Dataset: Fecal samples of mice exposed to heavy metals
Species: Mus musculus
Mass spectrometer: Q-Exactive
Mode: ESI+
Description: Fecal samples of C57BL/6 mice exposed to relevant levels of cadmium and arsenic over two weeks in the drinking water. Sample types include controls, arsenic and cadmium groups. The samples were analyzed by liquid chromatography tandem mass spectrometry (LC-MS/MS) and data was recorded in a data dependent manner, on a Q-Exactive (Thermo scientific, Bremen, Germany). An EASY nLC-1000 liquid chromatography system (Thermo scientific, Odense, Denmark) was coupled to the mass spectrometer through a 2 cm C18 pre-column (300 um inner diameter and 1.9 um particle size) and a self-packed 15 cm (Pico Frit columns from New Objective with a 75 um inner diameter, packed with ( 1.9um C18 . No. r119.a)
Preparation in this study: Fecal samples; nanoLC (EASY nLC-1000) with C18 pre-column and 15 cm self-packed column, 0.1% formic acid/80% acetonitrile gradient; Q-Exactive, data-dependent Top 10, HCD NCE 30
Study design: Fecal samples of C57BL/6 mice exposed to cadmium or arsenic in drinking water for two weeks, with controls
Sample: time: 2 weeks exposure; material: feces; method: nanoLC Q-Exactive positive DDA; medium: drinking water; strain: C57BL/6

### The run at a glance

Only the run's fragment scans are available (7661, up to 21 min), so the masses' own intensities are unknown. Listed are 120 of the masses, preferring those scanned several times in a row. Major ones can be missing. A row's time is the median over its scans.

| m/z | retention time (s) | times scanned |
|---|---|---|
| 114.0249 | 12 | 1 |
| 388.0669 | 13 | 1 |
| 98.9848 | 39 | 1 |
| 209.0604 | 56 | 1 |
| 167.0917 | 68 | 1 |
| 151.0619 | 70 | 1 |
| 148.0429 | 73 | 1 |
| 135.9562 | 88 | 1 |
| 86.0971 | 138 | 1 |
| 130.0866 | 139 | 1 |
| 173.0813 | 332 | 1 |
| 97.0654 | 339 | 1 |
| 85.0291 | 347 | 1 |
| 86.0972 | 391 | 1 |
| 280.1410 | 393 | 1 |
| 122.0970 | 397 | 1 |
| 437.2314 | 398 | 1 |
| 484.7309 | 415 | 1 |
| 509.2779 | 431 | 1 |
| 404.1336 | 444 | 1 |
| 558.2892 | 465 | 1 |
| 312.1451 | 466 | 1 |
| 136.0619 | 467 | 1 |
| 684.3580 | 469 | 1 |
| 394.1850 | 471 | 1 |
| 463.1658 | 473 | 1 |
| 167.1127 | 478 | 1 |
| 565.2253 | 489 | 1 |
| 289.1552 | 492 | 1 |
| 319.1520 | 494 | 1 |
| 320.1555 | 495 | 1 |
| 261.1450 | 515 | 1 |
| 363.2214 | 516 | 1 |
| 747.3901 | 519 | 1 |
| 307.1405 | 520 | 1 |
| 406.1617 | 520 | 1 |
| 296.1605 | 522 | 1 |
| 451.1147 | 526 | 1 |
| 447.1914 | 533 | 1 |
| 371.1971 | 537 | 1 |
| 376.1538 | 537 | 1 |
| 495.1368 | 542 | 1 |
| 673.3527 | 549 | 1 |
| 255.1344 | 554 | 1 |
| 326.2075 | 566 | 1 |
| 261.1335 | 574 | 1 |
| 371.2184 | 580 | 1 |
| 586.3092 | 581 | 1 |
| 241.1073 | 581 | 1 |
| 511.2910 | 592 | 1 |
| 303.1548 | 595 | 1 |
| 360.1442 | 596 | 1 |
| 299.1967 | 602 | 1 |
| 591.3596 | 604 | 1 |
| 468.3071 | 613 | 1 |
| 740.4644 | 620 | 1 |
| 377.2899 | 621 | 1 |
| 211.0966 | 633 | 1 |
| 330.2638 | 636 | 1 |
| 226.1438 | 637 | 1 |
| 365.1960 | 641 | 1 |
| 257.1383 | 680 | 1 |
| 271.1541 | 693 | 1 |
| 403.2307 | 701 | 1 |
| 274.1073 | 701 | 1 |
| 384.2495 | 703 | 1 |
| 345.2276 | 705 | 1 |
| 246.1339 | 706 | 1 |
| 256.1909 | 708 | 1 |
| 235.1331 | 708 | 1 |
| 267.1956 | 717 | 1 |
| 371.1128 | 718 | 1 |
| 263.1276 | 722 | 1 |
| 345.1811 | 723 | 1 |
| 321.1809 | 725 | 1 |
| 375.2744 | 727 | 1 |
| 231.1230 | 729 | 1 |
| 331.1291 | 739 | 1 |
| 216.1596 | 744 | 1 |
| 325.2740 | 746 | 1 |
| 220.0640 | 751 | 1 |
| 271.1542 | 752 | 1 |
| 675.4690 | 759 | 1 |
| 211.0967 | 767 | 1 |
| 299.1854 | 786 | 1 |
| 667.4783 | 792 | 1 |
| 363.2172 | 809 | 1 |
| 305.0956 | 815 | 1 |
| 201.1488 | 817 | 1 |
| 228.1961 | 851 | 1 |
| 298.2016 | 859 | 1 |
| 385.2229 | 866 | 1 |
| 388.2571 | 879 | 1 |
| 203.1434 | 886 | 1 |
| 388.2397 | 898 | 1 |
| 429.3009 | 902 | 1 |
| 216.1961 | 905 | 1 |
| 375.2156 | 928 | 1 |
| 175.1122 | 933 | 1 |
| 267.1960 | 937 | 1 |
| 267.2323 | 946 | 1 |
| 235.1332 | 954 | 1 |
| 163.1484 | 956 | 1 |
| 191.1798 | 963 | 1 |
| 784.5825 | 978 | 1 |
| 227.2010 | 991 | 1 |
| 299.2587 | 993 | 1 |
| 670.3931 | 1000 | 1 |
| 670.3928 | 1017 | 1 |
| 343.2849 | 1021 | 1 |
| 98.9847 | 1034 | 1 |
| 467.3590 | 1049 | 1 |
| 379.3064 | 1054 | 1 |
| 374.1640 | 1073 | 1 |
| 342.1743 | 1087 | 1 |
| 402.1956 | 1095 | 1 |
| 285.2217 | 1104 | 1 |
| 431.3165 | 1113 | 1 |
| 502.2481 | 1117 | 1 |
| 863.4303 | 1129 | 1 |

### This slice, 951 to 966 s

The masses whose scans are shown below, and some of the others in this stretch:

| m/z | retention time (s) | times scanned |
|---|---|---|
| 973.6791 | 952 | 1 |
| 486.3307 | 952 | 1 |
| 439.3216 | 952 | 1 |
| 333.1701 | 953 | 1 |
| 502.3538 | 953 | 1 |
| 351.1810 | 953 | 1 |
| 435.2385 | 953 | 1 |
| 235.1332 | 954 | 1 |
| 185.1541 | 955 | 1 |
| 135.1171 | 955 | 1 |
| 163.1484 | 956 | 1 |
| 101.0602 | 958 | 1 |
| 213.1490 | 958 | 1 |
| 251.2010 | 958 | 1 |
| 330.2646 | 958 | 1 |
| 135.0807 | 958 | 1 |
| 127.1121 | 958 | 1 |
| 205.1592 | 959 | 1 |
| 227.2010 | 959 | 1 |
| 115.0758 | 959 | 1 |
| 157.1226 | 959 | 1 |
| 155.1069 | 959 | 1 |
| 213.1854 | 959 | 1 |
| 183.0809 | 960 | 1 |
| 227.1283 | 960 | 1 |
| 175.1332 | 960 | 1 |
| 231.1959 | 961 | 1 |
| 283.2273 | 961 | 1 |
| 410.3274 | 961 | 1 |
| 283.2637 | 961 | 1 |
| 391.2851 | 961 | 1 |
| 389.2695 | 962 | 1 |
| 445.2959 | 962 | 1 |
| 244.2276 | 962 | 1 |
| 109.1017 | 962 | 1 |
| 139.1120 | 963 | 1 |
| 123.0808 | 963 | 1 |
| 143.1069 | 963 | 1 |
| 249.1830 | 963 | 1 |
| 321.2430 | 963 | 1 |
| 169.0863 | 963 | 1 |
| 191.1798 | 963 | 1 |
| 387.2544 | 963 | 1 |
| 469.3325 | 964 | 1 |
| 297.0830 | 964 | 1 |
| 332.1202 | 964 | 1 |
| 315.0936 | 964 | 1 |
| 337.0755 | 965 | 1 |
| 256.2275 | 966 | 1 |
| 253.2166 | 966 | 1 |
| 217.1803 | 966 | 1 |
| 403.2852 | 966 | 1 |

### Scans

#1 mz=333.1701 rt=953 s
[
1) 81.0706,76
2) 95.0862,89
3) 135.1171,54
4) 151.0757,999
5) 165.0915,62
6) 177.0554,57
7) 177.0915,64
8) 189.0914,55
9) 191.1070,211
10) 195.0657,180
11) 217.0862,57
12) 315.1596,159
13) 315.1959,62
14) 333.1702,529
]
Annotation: Ion formula C19H25O5+; adduct and structure open.
Peaks:
  333.1702 C19H25O5+ (precursor)
  315.1596 C19H23O4+ loss of H2O
  217.0862 C13H13O3+
  195.0657 C10H11O4+
  191.1070 C12H15O2+
  189.0914 C12H13O2+
  177.0915 C11H13O2+
  177.0554 C10H9O3+
  165.0915 C10H13O2+
  151.0757 C9H11O2+
  135.1171 C10H15+
  95.0862 C7H11+
  81.0706 C6H9+

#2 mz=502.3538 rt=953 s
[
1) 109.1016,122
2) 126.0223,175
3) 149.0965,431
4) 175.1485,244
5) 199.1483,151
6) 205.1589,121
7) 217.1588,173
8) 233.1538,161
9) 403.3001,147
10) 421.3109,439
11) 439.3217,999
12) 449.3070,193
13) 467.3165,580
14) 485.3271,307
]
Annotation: Likely formula C30H44O5 ([M+NH4]+, ion C30H48NO5+). Class: Prenol lipids.
Peaks:
  485.3271 C30H45O5+ loss of NH3
  467.3165 C30H43O4+ loss of H2O + NH3
  449.3070 C30H41O3+ loss of 2 H2O + NH3
  439.3217 C29H43O3+ loss of CH5NO2
  421.3109 C29H41O2+
  403.3001 C29H39O+
  233.1538 C15H21O2+
  217.1588 C15H21O+
  205.1589 C14H21O+
  199.1483 C15H19+
  175.1485 C13H19+
  149.0965 C10H13O+
  109.1016 C8H13+

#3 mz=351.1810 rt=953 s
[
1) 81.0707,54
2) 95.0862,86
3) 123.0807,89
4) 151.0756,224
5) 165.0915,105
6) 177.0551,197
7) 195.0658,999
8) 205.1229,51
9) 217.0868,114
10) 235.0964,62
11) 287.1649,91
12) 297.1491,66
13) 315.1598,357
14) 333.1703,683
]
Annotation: Likely formula C19H26O6 ([M+H]+, ion C19H27O6+).
Peaks:
  333.1703 C19H25O5+ loss of H2O
  315.1598 C19H23O4+ loss of 2 H2O
  297.1491 C19H21O3+ loss of 3 H2O
  287.1649 C18H23O3+ loss of CH2O2 + H2O
  235.0964 C13H15O4+
  217.0868 C13H13O3+
  205.1229 C13H17O2+
  195.0658 C10H11O4+
  177.0551 C10H9O3+
  165.0915 C10H13O2+
  151.0756 C9H11O2+
  123.0807 C8H11O+
  95.0862 C7H11+
  81.0707 C6H9+

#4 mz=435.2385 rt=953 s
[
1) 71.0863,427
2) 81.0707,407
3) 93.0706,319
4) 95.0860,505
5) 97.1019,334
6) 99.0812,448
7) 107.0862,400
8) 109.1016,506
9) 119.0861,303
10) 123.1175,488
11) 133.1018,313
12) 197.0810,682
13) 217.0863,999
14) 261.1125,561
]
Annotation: Best ion formula, uncertain: C24H35O7+.
Peaks:
  261.1125 C15H17O4+
  217.0863 C13H13O3+
  197.0810 C10H13O4+
  133.1018 C10H13+
  123.1175 C9H15+
  119.0861 C9H11+
  109.1016 C8H13+
  107.0862 C8H11+
  99.0812 C6H11O+
  97.1019 C7H13+
  95.0860 C7H11+
  93.0706 C7H9+
  81.0707 C6H9+
  71.0863 C5H11+

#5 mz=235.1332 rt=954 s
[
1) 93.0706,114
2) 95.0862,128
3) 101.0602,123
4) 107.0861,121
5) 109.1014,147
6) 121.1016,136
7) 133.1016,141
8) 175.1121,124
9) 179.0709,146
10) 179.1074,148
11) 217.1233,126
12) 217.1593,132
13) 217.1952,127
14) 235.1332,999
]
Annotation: Ion formula C14H19O3+; adduct and structure open.
Peaks:
  235.1332 C14H19O3+ (precursor)
  217.1233 C14H17O2+ loss of H2O
  179.1074 C11H15O2+ loss of C3H4O
  179.0709 C10H11O3+ loss of C4H8
  175.1121 C12H15O+ loss of C2H4O2
  133.1016 C10H13+
  121.1016 C9H13+
  109.1014 C8H13+
  107.0861 C8H11+
  101.0602 C5H9O2+
  95.0862 C7H11+
  93.0706 C7H9+

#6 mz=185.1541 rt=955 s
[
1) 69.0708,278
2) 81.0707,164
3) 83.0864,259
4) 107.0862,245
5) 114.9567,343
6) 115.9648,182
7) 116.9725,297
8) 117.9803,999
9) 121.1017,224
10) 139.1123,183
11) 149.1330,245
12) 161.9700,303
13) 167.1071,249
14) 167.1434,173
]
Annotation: Likely formula C11H20O2 ([M+H]+, ion C11H21O2+).
Peaks:
  167.1434 C11H19O+ loss of H2O
  149.1330 C11H17+ loss of 2 H2O
  139.1123 C9H15O+ loss of C2H6O
  121.1017 C9H13+
  107.0862 C8H11+
  83.0864 C6H11+
  81.0707 C6H9+
  69.0708 C5H9+

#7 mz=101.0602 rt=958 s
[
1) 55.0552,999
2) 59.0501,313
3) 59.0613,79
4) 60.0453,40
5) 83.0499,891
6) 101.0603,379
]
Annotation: Ion formula C5H9O2+; adduct and structure open. Class: Lactones.
Peaks:
  101.0603 C5H9O2+ (precursor)
  83.0499 C5H7O+ loss of H2O
  59.0501 C3H7O+ loss of C2H2O
  55.0552 C4H7+ loss of CH2O2

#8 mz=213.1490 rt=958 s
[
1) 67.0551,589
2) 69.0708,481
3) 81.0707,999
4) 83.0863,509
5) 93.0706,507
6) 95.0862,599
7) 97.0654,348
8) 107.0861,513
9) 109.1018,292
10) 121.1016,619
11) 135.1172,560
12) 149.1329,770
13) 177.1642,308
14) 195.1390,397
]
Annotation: Ion formula C12H21O3+; adduct and structure open.
Peaks:
  195.1390 C12H19O2+ loss of H2O
  149.1329 C11H17+ loss of CH2O2 + H2O
  135.1172 C10H15+ loss of C2H6O3
  121.1016 C9H13+ loss of C3H8O3
  109.1018 C8H13+
  107.0861 C8H11+
  97.0654 C6H9O+
  95.0862 C7H11+
  93.0706 C7H9+
  83.0863 C6H11+
  81.0707 C6H9+
  69.0708 C5H9+
  67.0551 C5H7+

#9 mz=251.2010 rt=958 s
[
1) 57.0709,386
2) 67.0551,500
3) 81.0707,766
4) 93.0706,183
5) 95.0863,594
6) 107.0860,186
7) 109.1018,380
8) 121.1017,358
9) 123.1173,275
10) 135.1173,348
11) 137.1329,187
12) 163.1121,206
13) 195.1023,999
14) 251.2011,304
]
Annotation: Ion formula C16H27O2+; adduct and structure open.
Peaks:
  251.2011 C16H27O2+ (precursor)
  163.1121 C11H15O+ loss of C5H12O
  137.1329 C10H17+
  135.1173 C10H15+
  123.1173 C9H15+
  121.1017 C9H13+
  109.1018 C8H13+
  107.0860 C8H11+
  95.0863 C7H11+
  93.0706 C7H9+
  81.0707 C6H9+
  67.0551 C5H7+
  57.0709 C4H9+

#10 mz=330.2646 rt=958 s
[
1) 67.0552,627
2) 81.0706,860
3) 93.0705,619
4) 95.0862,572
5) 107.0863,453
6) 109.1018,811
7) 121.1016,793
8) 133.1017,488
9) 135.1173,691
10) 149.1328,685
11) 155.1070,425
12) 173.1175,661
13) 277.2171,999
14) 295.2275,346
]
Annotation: Likely formula C18H32O4 ([M+NH4]+, ion C18H36NO4+).
Peaks:
  295.2275 C18H31O3+ loss of H2O + NH3
  277.2171 C18H29O2+ loss of 2 H2O + NH3
  173.1175 C9H17O3+
  155.1070 C9H15O2+
  149.1328 C11H17+
  135.1173 C10H15+
  133.1017 C10H13+
  121.1016 C9H13+
  109.1018 C8H13+
  107.0863 C8H11+
  95.0862 C7H11+
  93.0705 C7H9+
  81.0706 C6H9+
  67.0552 C5H7+

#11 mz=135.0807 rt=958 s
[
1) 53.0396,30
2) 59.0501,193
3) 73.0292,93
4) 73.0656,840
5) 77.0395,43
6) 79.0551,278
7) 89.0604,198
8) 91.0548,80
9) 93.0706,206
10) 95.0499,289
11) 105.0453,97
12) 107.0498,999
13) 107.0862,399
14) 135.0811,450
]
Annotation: Ion formula C9H11O+; adduct and structure open. May be an in-source fragment.
Peaks:
  135.0811 C9H11O+ (precursor)
  107.0862 C8H11+ loss of CO
  107.0498 C7H7O+ loss of C2H4
  95.0499 C6H7O+ loss of C3H4
  93.0706 C7H9+ loss of C2H2O
  91.0548 C7H7+ loss of C2H4O
  79.0551 C6H7+ loss of C3H4O
  77.0395 C6H5+ loss of C3H6O
  59.0501 C3H7O+ loss of C6H4

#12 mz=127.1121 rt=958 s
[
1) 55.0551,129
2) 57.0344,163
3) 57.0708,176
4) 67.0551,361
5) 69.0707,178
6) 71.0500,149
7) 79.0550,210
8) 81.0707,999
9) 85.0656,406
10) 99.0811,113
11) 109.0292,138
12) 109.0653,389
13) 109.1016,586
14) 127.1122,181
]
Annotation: Ion formula C8H15O+; adduct and structure open.
Peaks:
  127.1122 C8H15O+ (precursor)
  109.1016 C8H13+ loss of H2O
  99.0811 C6H11O+ loss of C2H4
  85.0656 C5H9O+ loss of C3H6
  81.0707 C6H9+ loss of C2H6O
  79.0550 C6H7+
  71.0500 C4H7O+ loss of C4H8
  69.0707 C5H9+ loss of C3H6O
  67.0551 C5H7+ loss of C3H8O
  57.0708 C4H9+ loss of C4H6O
  57.0344 C3H5O+ loss of C5H10
  55.0551 C4H7+ loss of C4H8O

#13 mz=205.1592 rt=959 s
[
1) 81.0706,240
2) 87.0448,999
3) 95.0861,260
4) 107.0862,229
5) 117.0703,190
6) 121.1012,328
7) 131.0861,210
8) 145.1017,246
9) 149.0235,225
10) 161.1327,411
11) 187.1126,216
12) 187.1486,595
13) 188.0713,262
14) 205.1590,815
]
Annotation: Ion formula C14H21O+; adduct and structure open.
Peaks:
  205.1590 C14H21O+ (precursor)
  187.1486 C14H19+ loss of H2O
  161.1327 C12H17+ loss of C2H4O
  145.1017 C11H13+ loss of C3H8O
  131.0861 C10H11+ loss of C4H10O
  121.1012 C9H13+ loss of C5H8O
  117.0703 C9H9+ loss of C5H12O
  107.0862 C8H11+ loss of C6H10O
  95.0861 C7H11+
  81.0706 C6H9+

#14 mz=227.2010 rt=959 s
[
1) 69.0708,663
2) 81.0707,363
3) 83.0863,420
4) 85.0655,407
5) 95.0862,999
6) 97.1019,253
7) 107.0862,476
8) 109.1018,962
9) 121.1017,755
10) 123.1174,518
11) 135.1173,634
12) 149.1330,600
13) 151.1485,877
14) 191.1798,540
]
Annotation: Ion formula C14H27O2+; adduct and structure open.
Peaks:
  191.1798 C14H23+ loss of 2 H2O
  151.1485 C11H19+ loss of C3H8O2
  149.1330 C11H17+
  123.1174 C9H15+
  121.1017 C9H13+
  109.1018 C8H13+
  107.0862 C8H11+
  97.1019 C7H13+
  95.0862 C7H11+
  85.0655 C5H9O+
  83.0863 C6H11+
  81.0707 C6H9+
  69.0708 C5H9+

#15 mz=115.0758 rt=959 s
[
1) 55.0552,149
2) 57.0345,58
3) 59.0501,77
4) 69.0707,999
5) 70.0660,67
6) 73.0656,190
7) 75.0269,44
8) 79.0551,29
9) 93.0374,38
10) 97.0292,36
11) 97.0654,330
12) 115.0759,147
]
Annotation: Likely formula C6H10O2 ([M+H]+, ion C6H11O2+). Class: Lactones.
Peaks:
  115.0759 C6H11O2+ (precursor)
  97.0654 C6H9O+ loss of H2O
  73.0656 C4H9O+ loss of C2H2O
  69.0707 C5H9+ loss of CH2O2
  59.0501 C3H7O+ loss of C3H4O
  57.0345 C3H5O+ loss of C3H6O
  55.0552 C4H7+ loss of C2H4O2

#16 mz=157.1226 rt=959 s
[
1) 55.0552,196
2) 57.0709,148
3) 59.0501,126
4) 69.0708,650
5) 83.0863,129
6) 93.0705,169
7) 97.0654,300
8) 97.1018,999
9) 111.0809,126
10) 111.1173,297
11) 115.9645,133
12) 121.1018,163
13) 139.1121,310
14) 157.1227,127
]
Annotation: Ion formula C9H17O2+; adduct and structure open.
Peaks:
  157.1227 C9H17O2+ (precursor)
  139.1121 C9H15O+ loss of H2O
  121.1018 C9H13+ loss of 2 H2O
  111.1173 C8H15+ loss of CH2O2
  111.0809 C7H11O+ loss of C2H6O
  97.1018 C7H13+ loss of C2H4O2
  97.0654 C6H9O+ loss of C3H8O
  93.0705 C7H9+
  83.0863 C6H11+ loss of C3H6O2
  69.0708 C5H9+ loss of C4H8O2
  59.0501 C3H7O+ loss of C6H10O
  57.0709 C4H9+
  55.0552 C4H7+

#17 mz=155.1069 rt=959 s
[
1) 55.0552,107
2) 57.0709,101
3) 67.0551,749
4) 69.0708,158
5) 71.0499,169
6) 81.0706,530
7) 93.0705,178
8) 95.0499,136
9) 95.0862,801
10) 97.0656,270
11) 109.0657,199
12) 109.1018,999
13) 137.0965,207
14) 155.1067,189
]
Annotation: Ion formula C9H15O2+; adduct and structure open.
Peaks:
  155.1067 C9H15O2+ (precursor)
  137.0965 C9H13O+ loss of H2O
  109.1018 C8H13+ loss of CH2O2
  109.0657 C7H9O+ loss of C2H6O
  97.0656 C6H9O+ loss of C3H6O
  95.0862 C7H11+ loss of C2H4O2
  95.0499 C6H7O+ loss of C3H8O
  93.0705 C7H9+ loss of C2H6O2
  81.0706 C6H9+ loss of C3H6O2
  71.0499 C4H7O+ loss of C5H8O
  69.0708 C5H9+ loss of C4H6O2
  67.0551 C5H7+ loss of C4H8O2
  57.0709 C4H9+ loss of C5H6O2
  55.0552 C4H7+

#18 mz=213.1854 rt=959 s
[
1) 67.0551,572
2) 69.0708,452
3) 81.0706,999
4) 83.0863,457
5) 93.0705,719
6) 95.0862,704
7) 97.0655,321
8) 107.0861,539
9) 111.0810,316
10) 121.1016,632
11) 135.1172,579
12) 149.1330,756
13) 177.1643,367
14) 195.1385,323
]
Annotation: Ion formula C13H25O2+; adduct and structure open.
Peaks:
  177.1643 C13H21+ loss of 2 H2O
  149.1330 C11H17+
  135.1172 C10H15+
  111.0810 C7H11O+
  107.0861 C8H11+
  97.0655 C6H9O+
  95.0862 C7H11+
  93.0705 C7H9+
  83.0863 C6H11+
  81.0706 C6H9+
  69.0708 C5H9+
  67.0551 C5H7+

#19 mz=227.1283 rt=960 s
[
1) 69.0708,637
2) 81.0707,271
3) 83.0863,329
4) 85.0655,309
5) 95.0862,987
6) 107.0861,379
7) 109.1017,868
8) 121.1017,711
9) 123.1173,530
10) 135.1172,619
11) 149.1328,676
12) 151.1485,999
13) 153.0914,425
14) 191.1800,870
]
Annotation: Likely formula C12H18O4 ([M+H]+, ion C12H19O4+).
Peaks:
  153.0914 C9H13O2+ loss of C3H6O2
  149.1328 C11H17+ loss of CH2O4
  135.1172 C10H15+ loss of C2H4O4
  123.1173 C9H15+
  121.1017 C9H13+
  109.1017 C8H13+
  107.0861 C8H11+
  95.0862 C7H11+
  85.0655 C5H9O+
  83.0863 C6H11+
  81.0707 C6H9+
  69.0708 C5H9+

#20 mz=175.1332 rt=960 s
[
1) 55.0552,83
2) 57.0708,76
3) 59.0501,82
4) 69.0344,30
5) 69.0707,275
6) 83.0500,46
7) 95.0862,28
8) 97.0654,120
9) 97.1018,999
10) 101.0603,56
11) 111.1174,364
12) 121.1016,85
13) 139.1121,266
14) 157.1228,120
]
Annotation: Likely formula C9H18O3 ([M+H]+, ion C9H19O3+).
Possible structures for C9H18O3 [M+H]+ (probability):
  Nonanoic acid, 3-hydroxy-, (S)-, CCCCCCC(O)CC(=O)O: 6%
  3-hydroxy-4-methyloctanoic acid, CCCCC(C)C(O)CC(=O)O: 5%
  none of these: 89%
Peaks:
  157.1228 C9H17O2+ loss of H2O
  139.1121 C9H15O+ loss of 2 H2O
  121.1016 C9H13+ loss of 3 H2O
  111.1174 C8H15+ loss of CH2O2 + H2O
  101.0603 C5H9O2+ loss of C4H10O
  97.1018 C7H13+ loss of C2H6O3
  97.0654 C6H9O+
  83.0500 C5H7O+
  69.0707 C5H9+
  59.0501 C3H7O+
  57.0708 C4H9+
  55.0552 C4H7+

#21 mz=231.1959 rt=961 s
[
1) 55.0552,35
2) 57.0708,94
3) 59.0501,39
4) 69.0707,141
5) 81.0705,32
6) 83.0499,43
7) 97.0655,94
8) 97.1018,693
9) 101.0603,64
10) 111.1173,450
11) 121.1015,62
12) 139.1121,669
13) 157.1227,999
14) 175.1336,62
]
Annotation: Likely formula C13H26O3 ([M+H]+, ion C13H27O3+).
Peaks:
  175.1336 C9H19O3+ loss of C4H8
  157.1227 C9H17O2+ loss of C4H10O
  121.1015 C9H13+
  111.1173 C8H15+
  101.0603 C5H9O2+
  97.1018 C7H13+
  97.0655 C6H9O+
  83.0499 C5H7O+
  69.0707 C5H9+
  57.0708 C4H9+

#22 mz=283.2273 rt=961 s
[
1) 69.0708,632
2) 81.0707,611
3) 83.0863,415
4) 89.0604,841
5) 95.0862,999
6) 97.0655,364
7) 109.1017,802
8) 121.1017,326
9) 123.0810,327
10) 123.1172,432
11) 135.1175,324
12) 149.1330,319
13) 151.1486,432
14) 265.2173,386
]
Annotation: Losses from the precursor: H2O to 265.2173. Fragments with one fitting formula: 151.1486 C11H19+, 149.1330 C11H17+, 135.1175 C10H15+, 123.1172 C9H15+, 123.0810 C8H11O+, 121.1017 C9H13+, 109.1017 C8H13+, 97.0655 C6H9O+, 95.0862 C7H11+, 89.0604 C4H9O2+, 83.0863 C6H11+, 81.0707 C6H9+, 69.0708 C5H9+. Possible markers: 89.0604 (polyethylene glycol unit).

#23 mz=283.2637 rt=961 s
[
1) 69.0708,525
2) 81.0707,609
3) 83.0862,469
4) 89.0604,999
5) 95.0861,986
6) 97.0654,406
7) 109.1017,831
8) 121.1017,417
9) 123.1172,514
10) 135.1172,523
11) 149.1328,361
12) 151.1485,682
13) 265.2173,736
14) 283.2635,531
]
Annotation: Fragments with one fitting formula: 151.1485 C11H19+, 123.1172 C9H15+, 109.1017 C8H13+, 97.0654 C6H9O+, 95.0861 C7H11+, 89.0604 C4H9O2+, 83.0862 C6H11+, 81.0707 C6H9+, 69.0708 C5H9+. Possible markers: 89.0604 (polyethylene glycol unit).

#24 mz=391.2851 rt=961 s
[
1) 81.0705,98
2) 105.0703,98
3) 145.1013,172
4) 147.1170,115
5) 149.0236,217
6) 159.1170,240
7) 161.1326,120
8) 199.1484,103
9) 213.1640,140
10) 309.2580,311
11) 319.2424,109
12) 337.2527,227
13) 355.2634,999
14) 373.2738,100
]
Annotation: Likely formula C24H38O4 ([M+H]+, ion C24H39O4+). Class: Steroids and steroid derivatives.
Possible structures for C24H38O4 [M+H]+ (probability):
  CC(CCC(=O)O)C1CCC2C3CC(=O)C4CC(O)CCC4(C)C3CCC12C: 9%
  3beta,7beta-Dihydroxychol-5-en-24-oic Acid, CC(CCC(=O)O)C1CCC2C3C(O)C=C4CC(O)CCC4(C)C3CCC12C: 5%
  none of these: 86%
Peaks:
  373.2738 C24H37O3+ loss of H2O
  355.2634 C24H35O2+ loss of 2 H2O
  337.2527 C24H33O+ loss of 3 H2O
  319.2424 C24H31+
  309.2580 C23H33+
  213.1640 C16H21+
  199.1484 C15H19+
  161.1326 C12H17+
  159.1170 C12H15+
  149.0236 C8H5O3+
  147.1170 C11H15+
  145.1013 C11H13+
  105.0703 C8H9+
  81.0705 C6H9+

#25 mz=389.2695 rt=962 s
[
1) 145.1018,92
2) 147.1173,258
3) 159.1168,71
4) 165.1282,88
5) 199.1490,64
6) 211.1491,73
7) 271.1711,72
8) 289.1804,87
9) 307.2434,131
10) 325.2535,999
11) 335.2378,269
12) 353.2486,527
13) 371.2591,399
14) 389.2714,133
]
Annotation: Ion formula C24H37O4+; adduct and structure open. Class: Steroids and steroid derivatives.
Peaks:
  389.2714 C24H37O4+ (precursor)
  371.2591 C24H35O3+ loss of H2O
  353.2486 C24H33O2+ loss of 2 H2O
  335.2378 C24H31O+ loss of 3 H2O
  325.2535 C23H33O+ loss of CH2O2 + H2O
  307.2434 C23H31+
  289.1804 C18H25O3+
  271.1711 C18H23O2+
  211.1491 C16H19+
  199.1490 C15H19+
  165.1282 C11H17O+
  159.1168 C12H15+
  147.1173 C11H15+
  145.1018 C11H13+

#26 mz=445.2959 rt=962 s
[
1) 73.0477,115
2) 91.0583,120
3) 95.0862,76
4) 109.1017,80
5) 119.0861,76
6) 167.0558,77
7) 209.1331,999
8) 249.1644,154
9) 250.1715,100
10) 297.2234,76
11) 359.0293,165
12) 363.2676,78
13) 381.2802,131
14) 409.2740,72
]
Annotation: Best ion formula, uncertain: C27H41O5+.
Peaks:
  409.2740 C27H37O3+ loss of 2 H2O
  381.2802 C26H37O2+ loss of CH2O2 + H2O
  297.2234 C21H29O+
  209.1331 C16H17+
  119.0861 C9H11+
  109.1017 C8H13+
  95.0862 C7H11+

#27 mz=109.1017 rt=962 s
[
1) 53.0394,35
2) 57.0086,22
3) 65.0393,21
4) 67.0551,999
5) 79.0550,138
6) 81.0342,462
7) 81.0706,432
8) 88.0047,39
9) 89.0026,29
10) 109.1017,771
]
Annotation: Ion formula C8H13+; adduct and structure open.
Peaks:
  109.1017 C8H13+ (precursor)
  81.0706 C6H9+ loss of C2H4
  79.0550 C6H7+ loss of C2H6
  67.0551 C5H7+ loss of C3H6

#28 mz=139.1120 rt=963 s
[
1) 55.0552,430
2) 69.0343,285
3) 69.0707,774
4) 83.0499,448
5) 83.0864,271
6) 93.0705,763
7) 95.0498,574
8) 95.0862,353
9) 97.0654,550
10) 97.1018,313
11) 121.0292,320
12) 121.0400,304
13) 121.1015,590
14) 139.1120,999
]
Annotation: Ion formula C9H15O+; adduct and structure open.
Peaks:
  139.1120 C9H15O+ (precursor)
  121.1015 C9H13+ loss of H2O
  97.1018 C7H13+ loss of C2H2O
  97.0654 C6H9O+ loss of C3H6
  95.0862 C7H11+ loss of C2H4O
  95.0498 C6H7O+ loss of C3H8
  93.0705 C7H9+ loss of C2H6O
  83.0864 C6H11+ loss of C3H4O
  83.0499 C5H7O+ loss of C4H8
  69.0707 C5H9+ loss of C4H6O
  69.0343 C4H5O+ loss of C5H10
  55.0552 C4H7+ loss of C5H8O

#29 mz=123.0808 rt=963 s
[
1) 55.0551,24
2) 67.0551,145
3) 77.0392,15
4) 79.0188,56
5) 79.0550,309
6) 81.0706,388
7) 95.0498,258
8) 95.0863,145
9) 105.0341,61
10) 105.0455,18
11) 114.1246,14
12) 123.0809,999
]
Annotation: Ion formula C8H11O+; adduct and structure open.
Peaks:
  123.0809 C8H11O+ (precursor)
  95.0863 C7H11+ loss of CO
  95.0498 C6H7O+ loss of C2H4
  81.0706 C6H9+ loss of C2H2O
  79.0550 C6H7+ loss of C2H4O
  79.0188 C5H3O+ loss of C3H8
  67.0551 C5H7+ loss of C3H4O
  55.0551 C4H7+ loss of C4H4O

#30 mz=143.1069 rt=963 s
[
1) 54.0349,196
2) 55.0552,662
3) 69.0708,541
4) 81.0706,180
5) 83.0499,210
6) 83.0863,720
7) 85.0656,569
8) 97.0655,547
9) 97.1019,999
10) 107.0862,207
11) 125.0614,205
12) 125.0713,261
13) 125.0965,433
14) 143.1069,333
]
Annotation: Ion formula C8H15O2+; adduct and structure open.
Peaks:
  143.1069 C8H15O2+ (precursor)
  125.0965 C8H13O+ loss of H2O
  107.0862 C8H11+ loss of 2 H2O
  97.1019 C7H13+ loss of CH2O2
  97.0655 C6H9O+ loss of C2H6O
  85.0656 C5H9O+ loss of C3H6O
  83.0863 C6H11+ loss of C2H4O2
  83.0499 C5H7O+ loss of C3H8O
  81.0706 C6H9+ loss of C2H6O2
  69.0708 C5H9+ loss of C3H6O2
  55.0552 C4H7+ loss of C4H8O2

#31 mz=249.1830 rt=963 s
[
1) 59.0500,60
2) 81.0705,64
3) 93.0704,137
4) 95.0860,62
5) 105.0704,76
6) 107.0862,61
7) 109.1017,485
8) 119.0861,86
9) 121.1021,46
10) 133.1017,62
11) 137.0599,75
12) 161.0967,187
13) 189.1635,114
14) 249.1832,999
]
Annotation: Likely formula C14H26O2 ([M+Na]+, ion C14H26NaO2+). This ion alone may not settle the call.
Peaks:
  249.1832 C14H26NaO2+ (precursor)
  133.1017 C10H13+
  121.1021 C9H13+
  119.0861 C9H11+
  109.1017 C8H13+
  107.0862 C8H11+
  105.0704 C8H9+
  95.0860 C7H11+
  93.0704 C7H9+
  81.0705 C6H9+
  59.0500 C3H7O+

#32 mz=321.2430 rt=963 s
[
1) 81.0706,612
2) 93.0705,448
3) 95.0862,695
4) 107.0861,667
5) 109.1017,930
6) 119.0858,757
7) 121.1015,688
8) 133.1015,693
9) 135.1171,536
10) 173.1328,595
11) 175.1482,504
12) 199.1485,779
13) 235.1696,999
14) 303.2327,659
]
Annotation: Ion formula C20H33O3+; adduct and structure open.
Peaks:
  303.2327 C20H31O2+ loss of H2O
  235.1696 C15H23O2+ loss of C5H10O
  175.1482 C13H19+
  173.1328 C13H17+
  135.1171 C10H15+
  133.1015 C10H13+
  121.1015 C9H13+
  119.0858 C9H11+
  109.1017 C8H13+
  107.0861 C8H11+
  95.0862 C7H11+
  93.0705 C7H9+
  81.0706 C6H9+

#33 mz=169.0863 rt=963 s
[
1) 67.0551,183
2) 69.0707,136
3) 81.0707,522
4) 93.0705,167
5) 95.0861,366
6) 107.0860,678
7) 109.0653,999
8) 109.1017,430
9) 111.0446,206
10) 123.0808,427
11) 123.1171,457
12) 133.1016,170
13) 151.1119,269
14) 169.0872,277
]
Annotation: Likely formula C9H12O3 ([M+H]+, ion C9H13O3+).
Peaks:
  169.0872 C9H13O3+ (precursor)
  123.0808 C8H11O+ loss of CH2O2
  111.0446 C6H7O2+ loss of C3H6O
  109.0653 C7H9O+ loss of C2H4O2
  107.0860 C8H11+ loss of CH2O3
  95.0861 C7H11+ loss of C2H2O3
  93.0705 C7H9+ loss of C2H4O3
  81.0707 C6H9+ loss of C3H4O3
  69.0707 C5H9+
  67.0551 C5H7+

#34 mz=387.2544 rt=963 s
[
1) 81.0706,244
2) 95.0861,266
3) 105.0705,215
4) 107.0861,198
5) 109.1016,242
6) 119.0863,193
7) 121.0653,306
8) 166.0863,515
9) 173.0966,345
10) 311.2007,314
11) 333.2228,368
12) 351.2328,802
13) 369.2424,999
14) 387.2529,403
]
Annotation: Ion formula C24H35O4+; adduct and structure open. Class: Steroids and steroid derivatives.
Peaks:
  387.2529 C24H35O4+ (precursor)
  369.2424 C24H33O3+ loss of H2O
  351.2328 C24H31O2+ loss of 2 H2O
  333.2228 C24H29O+ loss of 3 H2O
  311.2007 C21H27O2+ loss of C3H8O2
  173.0966 C12H13O+
  121.0653 C8H9O+
  119.0863 C9H11+
  109.1016 C8H13+
  107.0861 C8H11+
  105.0705 C8H9+
  95.0861 C7H11+
  81.0706 C6H9+

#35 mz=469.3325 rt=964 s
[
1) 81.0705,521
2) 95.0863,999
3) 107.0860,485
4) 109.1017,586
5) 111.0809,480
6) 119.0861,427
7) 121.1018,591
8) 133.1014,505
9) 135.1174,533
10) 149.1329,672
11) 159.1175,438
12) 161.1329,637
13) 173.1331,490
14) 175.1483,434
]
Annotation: Ion formula C30H45O4+; adduct and structure open. Class: Prenol lipids.
Peaks:
  175.1483 C13H19+
  173.1331 C13H17+
  161.1329 C12H17+
  159.1175 C12H15+
  149.1329 C11H17+
  135.1174 C10H15+
  133.1014 C10H13+
  121.1018 C9H13+
  119.0861 C9H11+
  111.0809 C7H11O+
  109.1017 C8H13+
  107.0860 C8H11+
  95.0863 C7H11+
  81.0705 C6H9+

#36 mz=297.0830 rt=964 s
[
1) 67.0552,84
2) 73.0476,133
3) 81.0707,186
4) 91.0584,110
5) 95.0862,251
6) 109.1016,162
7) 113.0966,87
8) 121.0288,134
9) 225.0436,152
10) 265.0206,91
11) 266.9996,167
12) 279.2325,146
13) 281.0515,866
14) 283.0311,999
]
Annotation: Reads as metal adduct ion.

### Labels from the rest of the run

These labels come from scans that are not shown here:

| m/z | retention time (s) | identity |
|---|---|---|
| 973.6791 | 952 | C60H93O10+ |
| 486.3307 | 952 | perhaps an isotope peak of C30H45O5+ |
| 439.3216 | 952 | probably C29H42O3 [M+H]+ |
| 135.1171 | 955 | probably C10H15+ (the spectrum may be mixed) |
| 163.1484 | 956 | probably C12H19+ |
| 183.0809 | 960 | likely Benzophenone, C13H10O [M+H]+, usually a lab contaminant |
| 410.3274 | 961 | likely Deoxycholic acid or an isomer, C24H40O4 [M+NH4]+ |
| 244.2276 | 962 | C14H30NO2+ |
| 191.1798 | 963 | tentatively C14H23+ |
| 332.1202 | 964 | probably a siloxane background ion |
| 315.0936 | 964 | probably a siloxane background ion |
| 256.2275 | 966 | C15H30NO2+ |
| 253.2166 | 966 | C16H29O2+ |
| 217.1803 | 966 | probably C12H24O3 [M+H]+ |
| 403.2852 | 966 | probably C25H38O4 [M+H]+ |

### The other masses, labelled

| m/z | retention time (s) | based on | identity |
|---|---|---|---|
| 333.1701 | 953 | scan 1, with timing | probably [M+H-H2O]+ of the molecule that gives 351.1810 (C19H26O6) |
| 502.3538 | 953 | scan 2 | probably C30H44O5 [M+NH4]+ |
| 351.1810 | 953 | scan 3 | probably C19H26O6 [M+H]+ |
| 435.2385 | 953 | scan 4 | tentatively C24H35O7+ |
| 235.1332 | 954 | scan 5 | C14H19O3+ |
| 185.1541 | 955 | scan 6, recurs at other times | probably C11H20O2 [M+H]+ (perhaps background, or a peak's tail) |
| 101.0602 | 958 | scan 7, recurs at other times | C5H9O2+ (perhaps background, or a peak's tail) |
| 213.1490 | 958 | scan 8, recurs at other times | C12H21O3+ (perhaps background, or a peak's tail) |
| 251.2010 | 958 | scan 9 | C16H27O2+ |
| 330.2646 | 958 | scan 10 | probably C18H32O4 [M+NH4]+ |
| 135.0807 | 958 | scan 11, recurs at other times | C9H11O+ (perhaps background, or a peak's tail) |
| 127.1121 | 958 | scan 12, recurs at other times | C8H15O+ (perhaps background, or a peak's tail) |
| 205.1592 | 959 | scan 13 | C14H21O+ |
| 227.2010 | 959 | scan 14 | C14H27O2+ |
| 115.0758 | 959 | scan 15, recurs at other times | probably C6H10O2 [M+H]+ (perhaps background, or a peak's tail) |
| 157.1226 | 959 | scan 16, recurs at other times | C9H17O2+ (perhaps background, or a peak's tail) |
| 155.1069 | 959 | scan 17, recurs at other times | C9H15O2+ (perhaps background, or a peak's tail) |
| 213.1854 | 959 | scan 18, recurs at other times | C13H25O2+ (perhaps background, or a peak's tail) |
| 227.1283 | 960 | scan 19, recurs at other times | probably C12H18O4 [M+H]+ (perhaps background, or a peak's tail) |
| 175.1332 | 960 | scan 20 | probably C9H18O3 [M+H]+ |
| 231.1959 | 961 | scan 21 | probably C13H26O3 [M+H]+ |
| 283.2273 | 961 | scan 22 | unlabelled |
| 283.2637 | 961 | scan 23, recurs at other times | unlabelled (perhaps background, or a peak's tail) |
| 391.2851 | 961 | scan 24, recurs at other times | probably C24H38O4 [M+H]+ (perhaps background, or a peak's tail) |
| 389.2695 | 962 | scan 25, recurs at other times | C24H37O4+ (perhaps background, or a peak's tail) |
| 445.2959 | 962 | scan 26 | tentatively C27H41O5+ |
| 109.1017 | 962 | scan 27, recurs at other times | C8H13+ (perhaps background, or a peak's tail) |
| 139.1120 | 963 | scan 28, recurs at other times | C9H15O+ (perhaps background, or a peak's tail) |
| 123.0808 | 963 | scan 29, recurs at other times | C8H11O+ (perhaps background, or a peak's tail) |
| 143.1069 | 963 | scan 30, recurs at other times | C8H15O2+ (perhaps background, or a peak's tail) |
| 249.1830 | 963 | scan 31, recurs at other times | probably C14H26O2 [M+Na]+ (perhaps background, or a peak's tail) |
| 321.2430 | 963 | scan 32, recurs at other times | C20H33O3+ (perhaps background, or a peak's tail) |
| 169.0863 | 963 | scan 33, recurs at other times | probably C9H12O3 [M+H]+ (perhaps background, or a peak's tail) |
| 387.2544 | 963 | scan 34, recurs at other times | C24H35O4+ (perhaps background, or a peak's tail) |
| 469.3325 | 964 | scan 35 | C30H45O4+ |
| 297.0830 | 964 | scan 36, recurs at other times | probably a metal adduct ion (perhaps background, or a peak's tail) |
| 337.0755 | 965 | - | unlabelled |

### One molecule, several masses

- At 953 s, 2 masses probably come from one molecule, C19H26O6: 351.1810 [M+H]+ and 333.1701 [M+H-H2O]+.